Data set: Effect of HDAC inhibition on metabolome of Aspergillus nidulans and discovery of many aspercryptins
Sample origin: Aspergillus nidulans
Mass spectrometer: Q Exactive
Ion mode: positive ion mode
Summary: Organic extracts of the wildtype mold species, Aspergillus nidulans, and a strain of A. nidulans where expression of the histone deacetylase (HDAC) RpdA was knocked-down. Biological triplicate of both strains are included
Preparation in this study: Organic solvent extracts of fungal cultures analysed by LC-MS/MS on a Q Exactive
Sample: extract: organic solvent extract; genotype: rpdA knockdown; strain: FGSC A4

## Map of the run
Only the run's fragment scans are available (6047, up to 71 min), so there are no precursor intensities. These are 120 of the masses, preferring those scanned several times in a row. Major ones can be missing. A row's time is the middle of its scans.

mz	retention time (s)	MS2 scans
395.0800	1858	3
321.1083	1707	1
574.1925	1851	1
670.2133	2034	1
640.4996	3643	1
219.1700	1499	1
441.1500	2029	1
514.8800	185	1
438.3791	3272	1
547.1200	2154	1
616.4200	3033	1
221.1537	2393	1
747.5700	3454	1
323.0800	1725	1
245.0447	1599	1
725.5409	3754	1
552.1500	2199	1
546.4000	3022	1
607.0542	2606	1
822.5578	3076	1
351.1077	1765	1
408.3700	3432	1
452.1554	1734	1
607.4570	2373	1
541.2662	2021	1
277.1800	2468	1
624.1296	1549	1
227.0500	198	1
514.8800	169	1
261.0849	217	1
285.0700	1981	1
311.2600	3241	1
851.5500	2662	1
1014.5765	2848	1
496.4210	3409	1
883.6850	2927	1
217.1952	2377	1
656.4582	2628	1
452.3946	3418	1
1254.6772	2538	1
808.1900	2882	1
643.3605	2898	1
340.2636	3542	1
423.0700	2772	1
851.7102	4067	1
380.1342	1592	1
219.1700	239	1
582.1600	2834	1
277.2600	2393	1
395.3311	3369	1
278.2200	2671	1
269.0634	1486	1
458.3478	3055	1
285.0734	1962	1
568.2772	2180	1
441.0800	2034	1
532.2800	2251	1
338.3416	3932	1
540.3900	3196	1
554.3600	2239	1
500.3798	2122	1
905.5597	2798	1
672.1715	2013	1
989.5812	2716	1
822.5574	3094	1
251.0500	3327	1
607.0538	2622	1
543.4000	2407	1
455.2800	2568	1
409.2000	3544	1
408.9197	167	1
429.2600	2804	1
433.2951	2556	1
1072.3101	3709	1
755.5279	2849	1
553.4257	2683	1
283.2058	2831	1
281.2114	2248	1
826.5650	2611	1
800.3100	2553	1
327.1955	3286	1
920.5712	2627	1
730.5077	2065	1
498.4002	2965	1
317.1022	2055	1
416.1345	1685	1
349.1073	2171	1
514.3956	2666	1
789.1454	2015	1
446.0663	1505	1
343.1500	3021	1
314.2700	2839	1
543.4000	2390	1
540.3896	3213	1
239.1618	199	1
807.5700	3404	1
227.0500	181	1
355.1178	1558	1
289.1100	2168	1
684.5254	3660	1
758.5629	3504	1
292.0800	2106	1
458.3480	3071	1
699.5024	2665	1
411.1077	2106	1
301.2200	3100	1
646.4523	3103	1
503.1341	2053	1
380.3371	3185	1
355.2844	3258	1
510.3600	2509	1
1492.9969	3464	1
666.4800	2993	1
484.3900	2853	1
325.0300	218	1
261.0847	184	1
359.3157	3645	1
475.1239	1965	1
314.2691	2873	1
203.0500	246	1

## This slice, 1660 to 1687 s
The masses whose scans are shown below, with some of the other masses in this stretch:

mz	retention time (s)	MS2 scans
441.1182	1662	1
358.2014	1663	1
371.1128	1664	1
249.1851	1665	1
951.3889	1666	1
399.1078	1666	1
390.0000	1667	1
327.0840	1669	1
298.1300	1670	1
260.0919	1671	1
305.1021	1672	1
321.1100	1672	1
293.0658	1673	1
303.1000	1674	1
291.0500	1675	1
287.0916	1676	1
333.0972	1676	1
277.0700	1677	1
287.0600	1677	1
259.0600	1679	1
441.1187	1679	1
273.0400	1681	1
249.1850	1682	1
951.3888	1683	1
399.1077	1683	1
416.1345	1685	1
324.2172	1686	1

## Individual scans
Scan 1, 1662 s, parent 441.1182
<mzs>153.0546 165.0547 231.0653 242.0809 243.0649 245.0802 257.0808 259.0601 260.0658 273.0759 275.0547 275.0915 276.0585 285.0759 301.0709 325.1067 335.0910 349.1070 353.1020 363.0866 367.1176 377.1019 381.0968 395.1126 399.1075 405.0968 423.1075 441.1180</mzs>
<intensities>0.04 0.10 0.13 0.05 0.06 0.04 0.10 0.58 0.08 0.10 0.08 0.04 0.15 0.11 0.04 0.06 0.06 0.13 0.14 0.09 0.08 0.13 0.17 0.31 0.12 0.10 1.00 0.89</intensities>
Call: Composition C23H21O9+; not identified further. (p = 1.00).
Peak assignments:
  153.0546 = C8H9O3+
  165.0547 = C9H9O3+
  231.0653 = C13H11O4+
  257.0808 = C15H13O4+
  259.0601 = C14H11O5+
  273.0759 = C15H13O5+
  285.0759 = C16H13O5+
  301.0709 = C16H13O6+
  349.1070 = C21H17O5+
  353.1020 = C20H17O6+
  363.0866 = C21H15O6+
  367.1176 = C21H19O6+
  377.1019 = C22H17O6+
  381.0968 = C21H17O7+
  395.1126 = C22H19O7+
  399.1075 = C21H19O8+
  405.0968 = C23H17O7+
  423.1075 = C23H19O8+
  441.1180 = C23H21O9+ (precursor)

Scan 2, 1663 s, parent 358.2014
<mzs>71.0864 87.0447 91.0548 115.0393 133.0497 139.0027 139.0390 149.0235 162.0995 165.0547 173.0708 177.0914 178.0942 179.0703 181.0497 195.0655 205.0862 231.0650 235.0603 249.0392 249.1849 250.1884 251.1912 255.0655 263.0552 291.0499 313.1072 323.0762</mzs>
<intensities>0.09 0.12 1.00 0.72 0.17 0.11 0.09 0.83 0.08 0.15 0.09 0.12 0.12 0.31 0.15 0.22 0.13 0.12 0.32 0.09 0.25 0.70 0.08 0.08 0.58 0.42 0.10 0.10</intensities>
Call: Ion C21H28NO4+, likely [M+NH4]+ of C21H24O4; structure open. (p = 0.93).
Peak assignments:
  71.0864 = C5H11+
  87.0447 = C4H7O2+
  91.0548 = C7H7+
  115.0393 = C5H7O3+
  133.0497 = C5H9O4+
  139.0390 = C7H7O3+
  149.0235 = C8H5O3+
  165.0547 = C9H9O3+
  177.0914 = C11H13O2+
  179.0703 = C10H11O3+
  181.0497 = C9H9O4+
  195.0655 = C10H11O4+
  205.0862 = C12H13O3+
  231.0650 = C13H11O4+
  249.1849 = C16H25O2+

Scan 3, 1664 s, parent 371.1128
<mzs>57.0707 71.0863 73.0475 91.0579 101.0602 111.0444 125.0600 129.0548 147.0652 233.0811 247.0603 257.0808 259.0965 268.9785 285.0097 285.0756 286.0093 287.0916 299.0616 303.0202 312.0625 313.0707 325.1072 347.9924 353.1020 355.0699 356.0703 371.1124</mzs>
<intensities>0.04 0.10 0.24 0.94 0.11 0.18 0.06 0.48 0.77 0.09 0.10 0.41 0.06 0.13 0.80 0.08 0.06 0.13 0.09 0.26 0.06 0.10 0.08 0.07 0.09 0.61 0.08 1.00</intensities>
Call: Reads as siloxane background ion. (p = 0.83)

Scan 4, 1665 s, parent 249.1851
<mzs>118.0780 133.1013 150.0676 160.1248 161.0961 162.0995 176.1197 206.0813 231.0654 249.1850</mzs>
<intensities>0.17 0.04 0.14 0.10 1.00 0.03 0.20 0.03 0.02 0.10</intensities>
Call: Composition C16H25O2+; not identified further. (p = 0.98).
Peak assignments:
  118.0780 = C9H10+•
  150.0676 = C9H10O2+•
  160.1248 = C12H16+•
  161.0961 = C11H13O+
  176.1197 = C12H16O+•
  249.1850 = C16H25O2+ (precursor)

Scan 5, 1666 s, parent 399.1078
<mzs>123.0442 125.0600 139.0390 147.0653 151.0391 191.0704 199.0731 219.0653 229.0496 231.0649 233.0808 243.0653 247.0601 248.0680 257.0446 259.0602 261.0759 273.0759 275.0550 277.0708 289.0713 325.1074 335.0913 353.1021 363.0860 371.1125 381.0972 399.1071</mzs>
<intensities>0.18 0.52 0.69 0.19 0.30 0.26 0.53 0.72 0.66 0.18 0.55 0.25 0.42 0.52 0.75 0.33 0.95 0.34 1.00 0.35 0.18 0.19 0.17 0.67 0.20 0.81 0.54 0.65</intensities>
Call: Composition C21H19O8+; not identified further. (p = 0.99).
Peak assignments:
  123.0442 = C7H7O2+
  125.0600 = C7H9O2+
  139.0390 = C7H7O3+
  147.0653 = C6H11O4+
  151.0391 = C8H7O3+
  191.0704 = C11H11O3+
  219.0653 = C12H11O4+
  229.0496 = C13H9O4+
  233.0808 = C13H13O4+
  243.0653 = C14H11O4+
  247.0601 = C13H11O5+
  248.0680 = C13H12O5+•
  257.0446 = C14H9O5+
  259.0602 = C14H11O5+
  261.0759 = C14H13O5+
  273.0759 = C15H13O5+
  275.0550 = C14H11O6+
  277.0708 = C14H13O6+
  289.0713 = C15H13O6+
  325.1074 = C19H17O5+
  335.0913 = C20H15O5+
  353.1021 = C20H17O6+
  371.1125 = C20H19O7+
  381.0972 = C21H17O7+
  399.1071 = C21H19O8+ (precursor)

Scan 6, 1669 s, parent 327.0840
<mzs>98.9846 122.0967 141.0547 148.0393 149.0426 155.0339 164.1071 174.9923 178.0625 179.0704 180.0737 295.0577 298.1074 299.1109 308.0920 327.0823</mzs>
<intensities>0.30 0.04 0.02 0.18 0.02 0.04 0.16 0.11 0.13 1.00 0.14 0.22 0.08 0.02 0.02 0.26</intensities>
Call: Ion C16H16NaO6+, likely [M+Na]+ of C16H16O6; structure open. This ion alone may not settle the call. (p = 0.92).
Peak assignments:
  178.0625 = C10H10O3+•
  179.0704 = C10H11O3+
  295.0577 = C15H12NaO5+
  327.0823 = C16H16NaO6+ (precursor)

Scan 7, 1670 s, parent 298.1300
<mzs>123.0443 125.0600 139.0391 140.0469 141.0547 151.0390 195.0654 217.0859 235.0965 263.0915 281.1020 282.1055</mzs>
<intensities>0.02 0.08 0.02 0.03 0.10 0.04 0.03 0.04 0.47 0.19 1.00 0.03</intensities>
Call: Ion C14H20NO6+, likely [M+NH4]+ of C14H16O6; structure open. (p = 1.00).
Peak assignments:
  125.0600 = C7H9O2+
  141.0547 = C7H9O3+
  235.0965 = C13H15O4+
  263.0915 = C14H15O5+
  281.1020 = C14H17O6+

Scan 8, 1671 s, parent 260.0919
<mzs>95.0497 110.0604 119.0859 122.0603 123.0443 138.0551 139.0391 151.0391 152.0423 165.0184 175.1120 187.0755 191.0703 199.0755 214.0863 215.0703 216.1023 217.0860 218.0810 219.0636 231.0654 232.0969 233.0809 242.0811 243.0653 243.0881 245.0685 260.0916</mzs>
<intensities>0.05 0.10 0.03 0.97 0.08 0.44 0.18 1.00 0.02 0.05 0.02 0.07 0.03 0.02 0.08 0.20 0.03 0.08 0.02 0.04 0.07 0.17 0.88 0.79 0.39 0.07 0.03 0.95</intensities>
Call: Composition C14H14NO4+; not identified further. (p = 1.00).
Peak assignments:
  95.0497 = C6H7O+
  110.0604 = C6H8NO+
  122.0603 = C7H8NO+
  123.0443 = C7H7O2+
  138.0551 = C7H8NO2+
  139.0391 = C7H7O3+
  151.0391 = C8H7O3+
  165.0184 = C8H5O4+
  187.0755 = C12H11O2+
  214.0863 = C13H12NO2+
  215.0703 = C13H11O3+
  217.0860 = C13H13O3+
  231.0654 = C13H11O4+
  232.0969 = C13H14NO3+
  233.0809 = C13H13O4+
  242.0811 = C14H12NO3+
  243.0653 = C14H11O4+
  260.0916 = C14H14NO4+ (precursor)

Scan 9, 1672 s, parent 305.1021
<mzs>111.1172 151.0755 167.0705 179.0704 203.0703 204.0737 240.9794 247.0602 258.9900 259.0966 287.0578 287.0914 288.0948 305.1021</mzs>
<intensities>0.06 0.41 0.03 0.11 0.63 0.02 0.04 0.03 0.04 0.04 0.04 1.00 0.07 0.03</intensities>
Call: Ion C16H17O6+, likely [M+H]+ of C16H16O6; structure open. (p = 0.97).
Peak assignments:
  151.0755 = C9H11O2+
  179.0704 = C10H11O3+
  203.0703 = C12H11O3+
  259.0966 = C15H15O4+
  287.0914 = C16H15O5+
  305.1021 = C16H17O6+ (precursor)

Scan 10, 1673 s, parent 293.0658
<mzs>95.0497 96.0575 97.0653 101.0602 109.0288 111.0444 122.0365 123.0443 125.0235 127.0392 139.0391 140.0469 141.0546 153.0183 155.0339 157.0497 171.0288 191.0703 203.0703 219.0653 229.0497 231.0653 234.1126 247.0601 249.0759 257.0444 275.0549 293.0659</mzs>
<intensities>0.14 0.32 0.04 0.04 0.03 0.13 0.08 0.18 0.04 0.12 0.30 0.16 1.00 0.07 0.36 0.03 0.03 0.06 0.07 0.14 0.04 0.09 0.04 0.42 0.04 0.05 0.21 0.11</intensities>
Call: Ion C14H13O7+, likely [M+H]+ of C14H12O7; structure open. (p = 0.92).
Peak assignments:
  95.0497 = C6H7O+
  97.0653 = C6H9O+
  111.0444 = C6H7O2+
  123.0443 = C7H7O2+
  127.0392 = C6H7O3+
  139.0391 = C7H7O3+
  140.0469 = C7H8O3+•
  141.0546 = C7H9O3+
  153.0183 = C7H5O4+
  155.0339 = C7H7O4+
  191.0703 = C11H11O3+
  203.0703 = C12H11O3+
  219.0653 = C12H11O4+
  231.0653 = C13H11O4+
  247.0601 = C13H11O5+
  257.0444 = C14H9O5+
  275.0549 = C14H11O6+
  293.0659 = C14H13O7+ (precursor)

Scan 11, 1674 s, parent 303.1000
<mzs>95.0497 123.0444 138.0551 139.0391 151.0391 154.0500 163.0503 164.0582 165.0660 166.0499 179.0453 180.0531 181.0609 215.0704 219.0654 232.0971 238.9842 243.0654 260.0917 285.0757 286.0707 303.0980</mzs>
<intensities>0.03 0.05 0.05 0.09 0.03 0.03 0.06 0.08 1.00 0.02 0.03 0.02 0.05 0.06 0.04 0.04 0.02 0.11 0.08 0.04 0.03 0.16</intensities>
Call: Likely calcium adduct ion: CaC12H20N2O3Na+. (p = 0.50)

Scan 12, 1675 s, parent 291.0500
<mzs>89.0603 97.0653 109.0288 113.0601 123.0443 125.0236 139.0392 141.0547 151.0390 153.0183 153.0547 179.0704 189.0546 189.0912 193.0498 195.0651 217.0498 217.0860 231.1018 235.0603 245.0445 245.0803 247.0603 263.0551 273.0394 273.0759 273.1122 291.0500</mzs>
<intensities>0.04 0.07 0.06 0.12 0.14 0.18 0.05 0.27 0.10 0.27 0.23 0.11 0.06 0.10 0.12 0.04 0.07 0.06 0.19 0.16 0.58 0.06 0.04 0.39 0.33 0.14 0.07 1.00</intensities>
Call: Ion C14H11O7+, likely [M+H]+ of C14H10O7; structure open. (p = 0.97).
Peak assignments:
  109.0288 = C6H5O2+
  123.0443 = C7H7O2+
  125.0236 = C6H5O3+
  139.0392 = C7H7O3+
  151.0390 = C8H7O3+
  153.0183 = C7H5O4+
  189.0546 = C11H9O3+
  193.0498 = C10H9O4+
  217.0498 = C12H9O4+
  235.0603 = C12H11O5+
  245.0445 = C13H9O5+
  247.0603 = C13H11O5+
  263.0551 = C13H11O6+
  273.0394 = C14H9O6+
  291.0500 = C14H11O7+ (precursor)

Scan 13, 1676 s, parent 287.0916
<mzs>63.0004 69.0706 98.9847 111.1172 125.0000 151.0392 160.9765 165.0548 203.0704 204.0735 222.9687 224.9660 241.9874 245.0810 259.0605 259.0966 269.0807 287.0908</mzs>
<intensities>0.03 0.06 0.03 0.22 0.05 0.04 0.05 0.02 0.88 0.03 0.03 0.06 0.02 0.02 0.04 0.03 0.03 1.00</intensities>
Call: Best ion formula, uncertain: C16H15O5+. (p = 0.59).
Peak assignments:
  69.0706 = C5H9+
  151.0392 = C8H7O3+
  203.0704 = C12H11O3+
  259.0605 = C14H11O5+
  287.0908 = C16H15O5+ (precursor)

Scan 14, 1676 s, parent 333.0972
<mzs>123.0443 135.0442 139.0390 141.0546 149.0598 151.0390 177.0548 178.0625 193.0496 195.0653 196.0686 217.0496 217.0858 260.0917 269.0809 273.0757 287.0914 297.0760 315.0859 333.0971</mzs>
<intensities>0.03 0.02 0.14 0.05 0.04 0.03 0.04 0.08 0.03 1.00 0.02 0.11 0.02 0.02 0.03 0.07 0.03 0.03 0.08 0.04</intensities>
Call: Ion C17H17O7+, likely [M+H]+ of C17H16O7; structure open. (p = 0.92).
Peak assignments:
  139.0390 = C7H7O3+
  141.0546 = C7H9O3+
  149.0598 = C9H9O2+
  177.0548 = C10H9O3+
  195.0653 = C10H11O4+
  217.0496 = C12H9O4+
  273.0757 = C15H13O5+
  333.0971 = C17H17O7+ (precursor)

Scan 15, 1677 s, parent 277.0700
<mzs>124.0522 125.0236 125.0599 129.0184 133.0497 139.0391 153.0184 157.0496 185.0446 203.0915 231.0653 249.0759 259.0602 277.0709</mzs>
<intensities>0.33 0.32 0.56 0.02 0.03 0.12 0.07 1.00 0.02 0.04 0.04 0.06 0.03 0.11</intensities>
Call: Best ion formula, uncertain: C14H13O6+. (p = 0.53).
Peak assignments:
  124.0522 = C7H8O2+•
  125.0236 = C6H5O3+
  125.0599 = C7H9O2+
  139.0391 = C7H7O3+
  153.0184 = C7H5O4+
  157.0496 = C7H9O4+
  249.0759 = C13H13O5+
  277.0709 = C14H13O6+ (precursor)

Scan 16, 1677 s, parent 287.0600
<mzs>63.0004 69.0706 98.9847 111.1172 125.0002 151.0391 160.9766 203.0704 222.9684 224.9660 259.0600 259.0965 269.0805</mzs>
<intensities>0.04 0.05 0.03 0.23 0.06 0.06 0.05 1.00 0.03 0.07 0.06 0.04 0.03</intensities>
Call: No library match. No confident formula. By mass alone: 151.0391 C8H7O3+, 69.0706 C5H9+.

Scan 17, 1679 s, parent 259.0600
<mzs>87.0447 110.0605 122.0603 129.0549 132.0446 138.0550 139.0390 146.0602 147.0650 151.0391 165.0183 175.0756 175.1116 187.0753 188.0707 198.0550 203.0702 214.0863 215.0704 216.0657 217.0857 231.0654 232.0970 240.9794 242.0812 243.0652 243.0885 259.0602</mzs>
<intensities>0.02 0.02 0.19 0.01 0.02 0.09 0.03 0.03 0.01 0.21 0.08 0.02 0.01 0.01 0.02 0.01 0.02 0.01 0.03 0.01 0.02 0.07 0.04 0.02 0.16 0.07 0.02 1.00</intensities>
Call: Best ion formula, uncertain: C14H11O5+.

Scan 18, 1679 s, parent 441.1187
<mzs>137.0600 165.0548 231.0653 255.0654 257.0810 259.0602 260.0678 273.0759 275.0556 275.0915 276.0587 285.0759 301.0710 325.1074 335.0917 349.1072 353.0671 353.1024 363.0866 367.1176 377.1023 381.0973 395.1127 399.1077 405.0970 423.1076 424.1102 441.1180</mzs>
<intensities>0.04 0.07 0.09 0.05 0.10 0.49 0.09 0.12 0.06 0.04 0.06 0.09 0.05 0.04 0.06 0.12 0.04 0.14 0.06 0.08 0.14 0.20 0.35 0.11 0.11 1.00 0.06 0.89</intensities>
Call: Composition C23H21O9+; not identified further. (p = 1.00).
Peak assignments:
  165.0548 = C9H9O3+
  231.0653 = C13H11O4+
  255.0654 = C15H11O4+
  257.0810 = C15H13O4+
  259.0602 = C14H11O5+
  273.0759 = C15H13O5+
  275.0556 = C14H11O6+
  275.0915 = C15H15O5+
  285.0759 = C16H13O5+
  301.0710 = C16H13O6+
  325.1074 = C19H17O5+
  335.0917 = C20H15O5+
  349.1072 = C21H17O5+
  353.1024 = C20H17O6+
  363.0866 = C21H15O6+
  367.1176 = C21H19O6+
  377.1023 = C22H17O6+
  381.0973 = C21H17O7+
  395.1127 = C22H19O7+
  399.1077 = C21H19O8+
  405.0970 = C23H17O7+
  423.1076 = C23H19O8+
  441.1180 = C23H21O9+ (precursor)

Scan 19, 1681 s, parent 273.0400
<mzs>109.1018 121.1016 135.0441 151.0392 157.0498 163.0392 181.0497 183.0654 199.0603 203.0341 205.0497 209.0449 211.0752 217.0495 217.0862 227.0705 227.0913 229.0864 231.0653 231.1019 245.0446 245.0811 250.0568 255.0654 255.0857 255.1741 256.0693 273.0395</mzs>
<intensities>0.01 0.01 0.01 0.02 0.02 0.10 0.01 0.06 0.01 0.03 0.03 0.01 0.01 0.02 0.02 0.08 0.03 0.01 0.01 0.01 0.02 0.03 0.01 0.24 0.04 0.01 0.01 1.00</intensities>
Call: Likely calcium adduct ion: CaC9H12N3O3Na+. (p = 0.59)

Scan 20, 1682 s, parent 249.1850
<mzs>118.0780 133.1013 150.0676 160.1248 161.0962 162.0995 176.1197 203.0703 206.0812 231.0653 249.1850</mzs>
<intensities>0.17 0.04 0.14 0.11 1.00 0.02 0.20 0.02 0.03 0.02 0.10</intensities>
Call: Composition C16H25O2+; not identified further. (p = 0.98).
Peak assignments:
  118.0780 = C9H10+•
  150.0676 = C9H10O2+•
  160.1248 = C12H16+•
  161.0962 = C11H13O+
  176.1197 = C12H16O+•
  249.1850 = C16H25O2+ (precursor)

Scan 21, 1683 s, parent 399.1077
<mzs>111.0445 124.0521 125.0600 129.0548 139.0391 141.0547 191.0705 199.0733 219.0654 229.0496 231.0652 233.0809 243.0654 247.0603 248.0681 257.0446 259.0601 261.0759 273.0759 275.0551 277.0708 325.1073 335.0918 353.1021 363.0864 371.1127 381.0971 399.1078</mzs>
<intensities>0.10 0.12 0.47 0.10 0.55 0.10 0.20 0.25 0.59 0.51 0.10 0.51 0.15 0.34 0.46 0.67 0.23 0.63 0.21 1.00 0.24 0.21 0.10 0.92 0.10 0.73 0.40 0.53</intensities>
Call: Composition C21H19O8+; not identified further. (p = 0.99).
Peak assignments:
  111.0445 = C6H7O2+
  124.0521 = C7H8O2+•
  125.0600 = C7H9O2+
  129.0548 = C6H9O3+
  139.0391 = C7H7O3+
  141.0547 = C7H9O3+
  191.0705 = C11H11O3+
  219.0654 = C12H11O4+
  229.0496 = C13H9O4+
  231.0652 = C13H11O4+
  233.0809 = C13H13O4+
  243.0654 = C14H11O4+
  247.0603 = C13H11O5+
  248.0681 = C13H12O5+•
  257.0446 = C14H9O5+
  259.0601 = C14H11O5+
  261.0759 = C14H13O5+
  273.0759 = C15H13O5+
  275.0551 = C14H11O6+
  277.0708 = C14H13O6+
  325.1073 = C19H17O5+
  335.0918 = C20H15O5+
  353.1021 = C20H17O6+
  363.0864 = C21H15O6+
  371.1127 = C20H19O7+
  381.0971 = C21H17O7+
  399.1078 = C21H19O8+ (precursor)

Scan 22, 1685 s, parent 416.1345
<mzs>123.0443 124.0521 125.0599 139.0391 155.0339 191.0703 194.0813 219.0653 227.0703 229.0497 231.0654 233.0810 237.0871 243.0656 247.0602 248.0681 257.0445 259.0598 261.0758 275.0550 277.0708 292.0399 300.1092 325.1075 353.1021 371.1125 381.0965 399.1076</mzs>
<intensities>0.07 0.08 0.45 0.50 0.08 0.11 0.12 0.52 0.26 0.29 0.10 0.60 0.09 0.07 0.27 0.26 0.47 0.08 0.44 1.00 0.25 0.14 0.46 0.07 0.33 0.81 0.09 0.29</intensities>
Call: Composition C21H22NO8+; not identified further. (p = 0.99).
Peak assignments:
  123.0443 = C7H7O2+
  125.0599 = C7H9O2+
  139.0391 = C7H7O3+
  155.0339 = C7H7O4+
  191.0703 = C11H11O3+
  194.0813 = C10H12NO3+
  219.0653 = C12H11O4+
  227.0703 = C14H11O3+
  229.0497 = C13H9O4+
  231.0654 = C13H11O4+
  233.0810 = C13H13O4+
  243.0656 = C14H11O4+
  247.0602 = C13H11O5+
  248.0681 = C13H12O5+•
  257.0445 = C14H9O5+
  261.0758 = C14H13O5+
  275.0550 = C14H11O6+
  277.0708 = C14H13O6+
  300.1092 = C13H18NO7+
  325.1075 = C19H17O5+
  353.1021 = C20H17O6+
  371.1125 = C20H19O7+
  399.1076 = C21H19O8+

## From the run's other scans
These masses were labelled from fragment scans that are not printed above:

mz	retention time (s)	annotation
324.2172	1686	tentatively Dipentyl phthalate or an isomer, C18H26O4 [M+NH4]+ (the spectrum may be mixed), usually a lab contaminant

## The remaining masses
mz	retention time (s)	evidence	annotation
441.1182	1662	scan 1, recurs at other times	C23H21O9+ (perhaps background, or a peak's tail)
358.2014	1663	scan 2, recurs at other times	probably C21H24O4 [M+NH4]+ (perhaps background, or a peak's tail)
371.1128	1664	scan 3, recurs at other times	probably a siloxane background ion (perhaps background, or a peak's tail)
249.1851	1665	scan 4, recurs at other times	C16H25O2+ (perhaps background, or a peak's tail)
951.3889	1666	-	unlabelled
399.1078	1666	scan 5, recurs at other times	C21H19O8+ (perhaps background, or a peak's tail)
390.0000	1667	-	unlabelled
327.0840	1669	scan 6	probably C16H16O6 [M+Na]+
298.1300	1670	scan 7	probably C14H16O6 [M+NH4]+
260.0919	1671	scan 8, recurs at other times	C14H14NO4+ (perhaps background, or a peak's tail)
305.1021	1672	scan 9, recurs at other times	probably C16H16O6 [M+H]+ (perhaps background, or a peak's tail)
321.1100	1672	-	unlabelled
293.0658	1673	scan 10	probably C14H12O7 [M+H]+
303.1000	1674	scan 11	probably a calcium adduct ion
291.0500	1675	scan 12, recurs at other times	probably C14H10O7 [M+H]+ (perhaps background, or a peak's tail)
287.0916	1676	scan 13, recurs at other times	tentatively C16H15O5+ (perhaps background, or a peak's tail)
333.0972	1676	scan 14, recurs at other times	probably C17H16O7 [M+H]+ (perhaps background, or a peak's tail)
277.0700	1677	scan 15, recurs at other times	tentatively C14H13O6+ (perhaps background, or a peak's tail)
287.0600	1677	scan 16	unlabelled
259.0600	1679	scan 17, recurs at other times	tentatively C14H11O5+ (perhaps background, or a peak's tail)
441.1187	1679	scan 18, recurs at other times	C23H21O9+ (perhaps background, or a peak's tail)
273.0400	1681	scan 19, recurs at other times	probably a calcium adduct ion (perhaps background, or a peak's tail)
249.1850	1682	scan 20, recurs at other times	C16H25O2+ (perhaps background, or a peak's tail)
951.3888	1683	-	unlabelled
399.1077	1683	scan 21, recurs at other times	C21H19O8+ (perhaps background, or a peak's tail)
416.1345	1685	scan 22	C21H22NO8+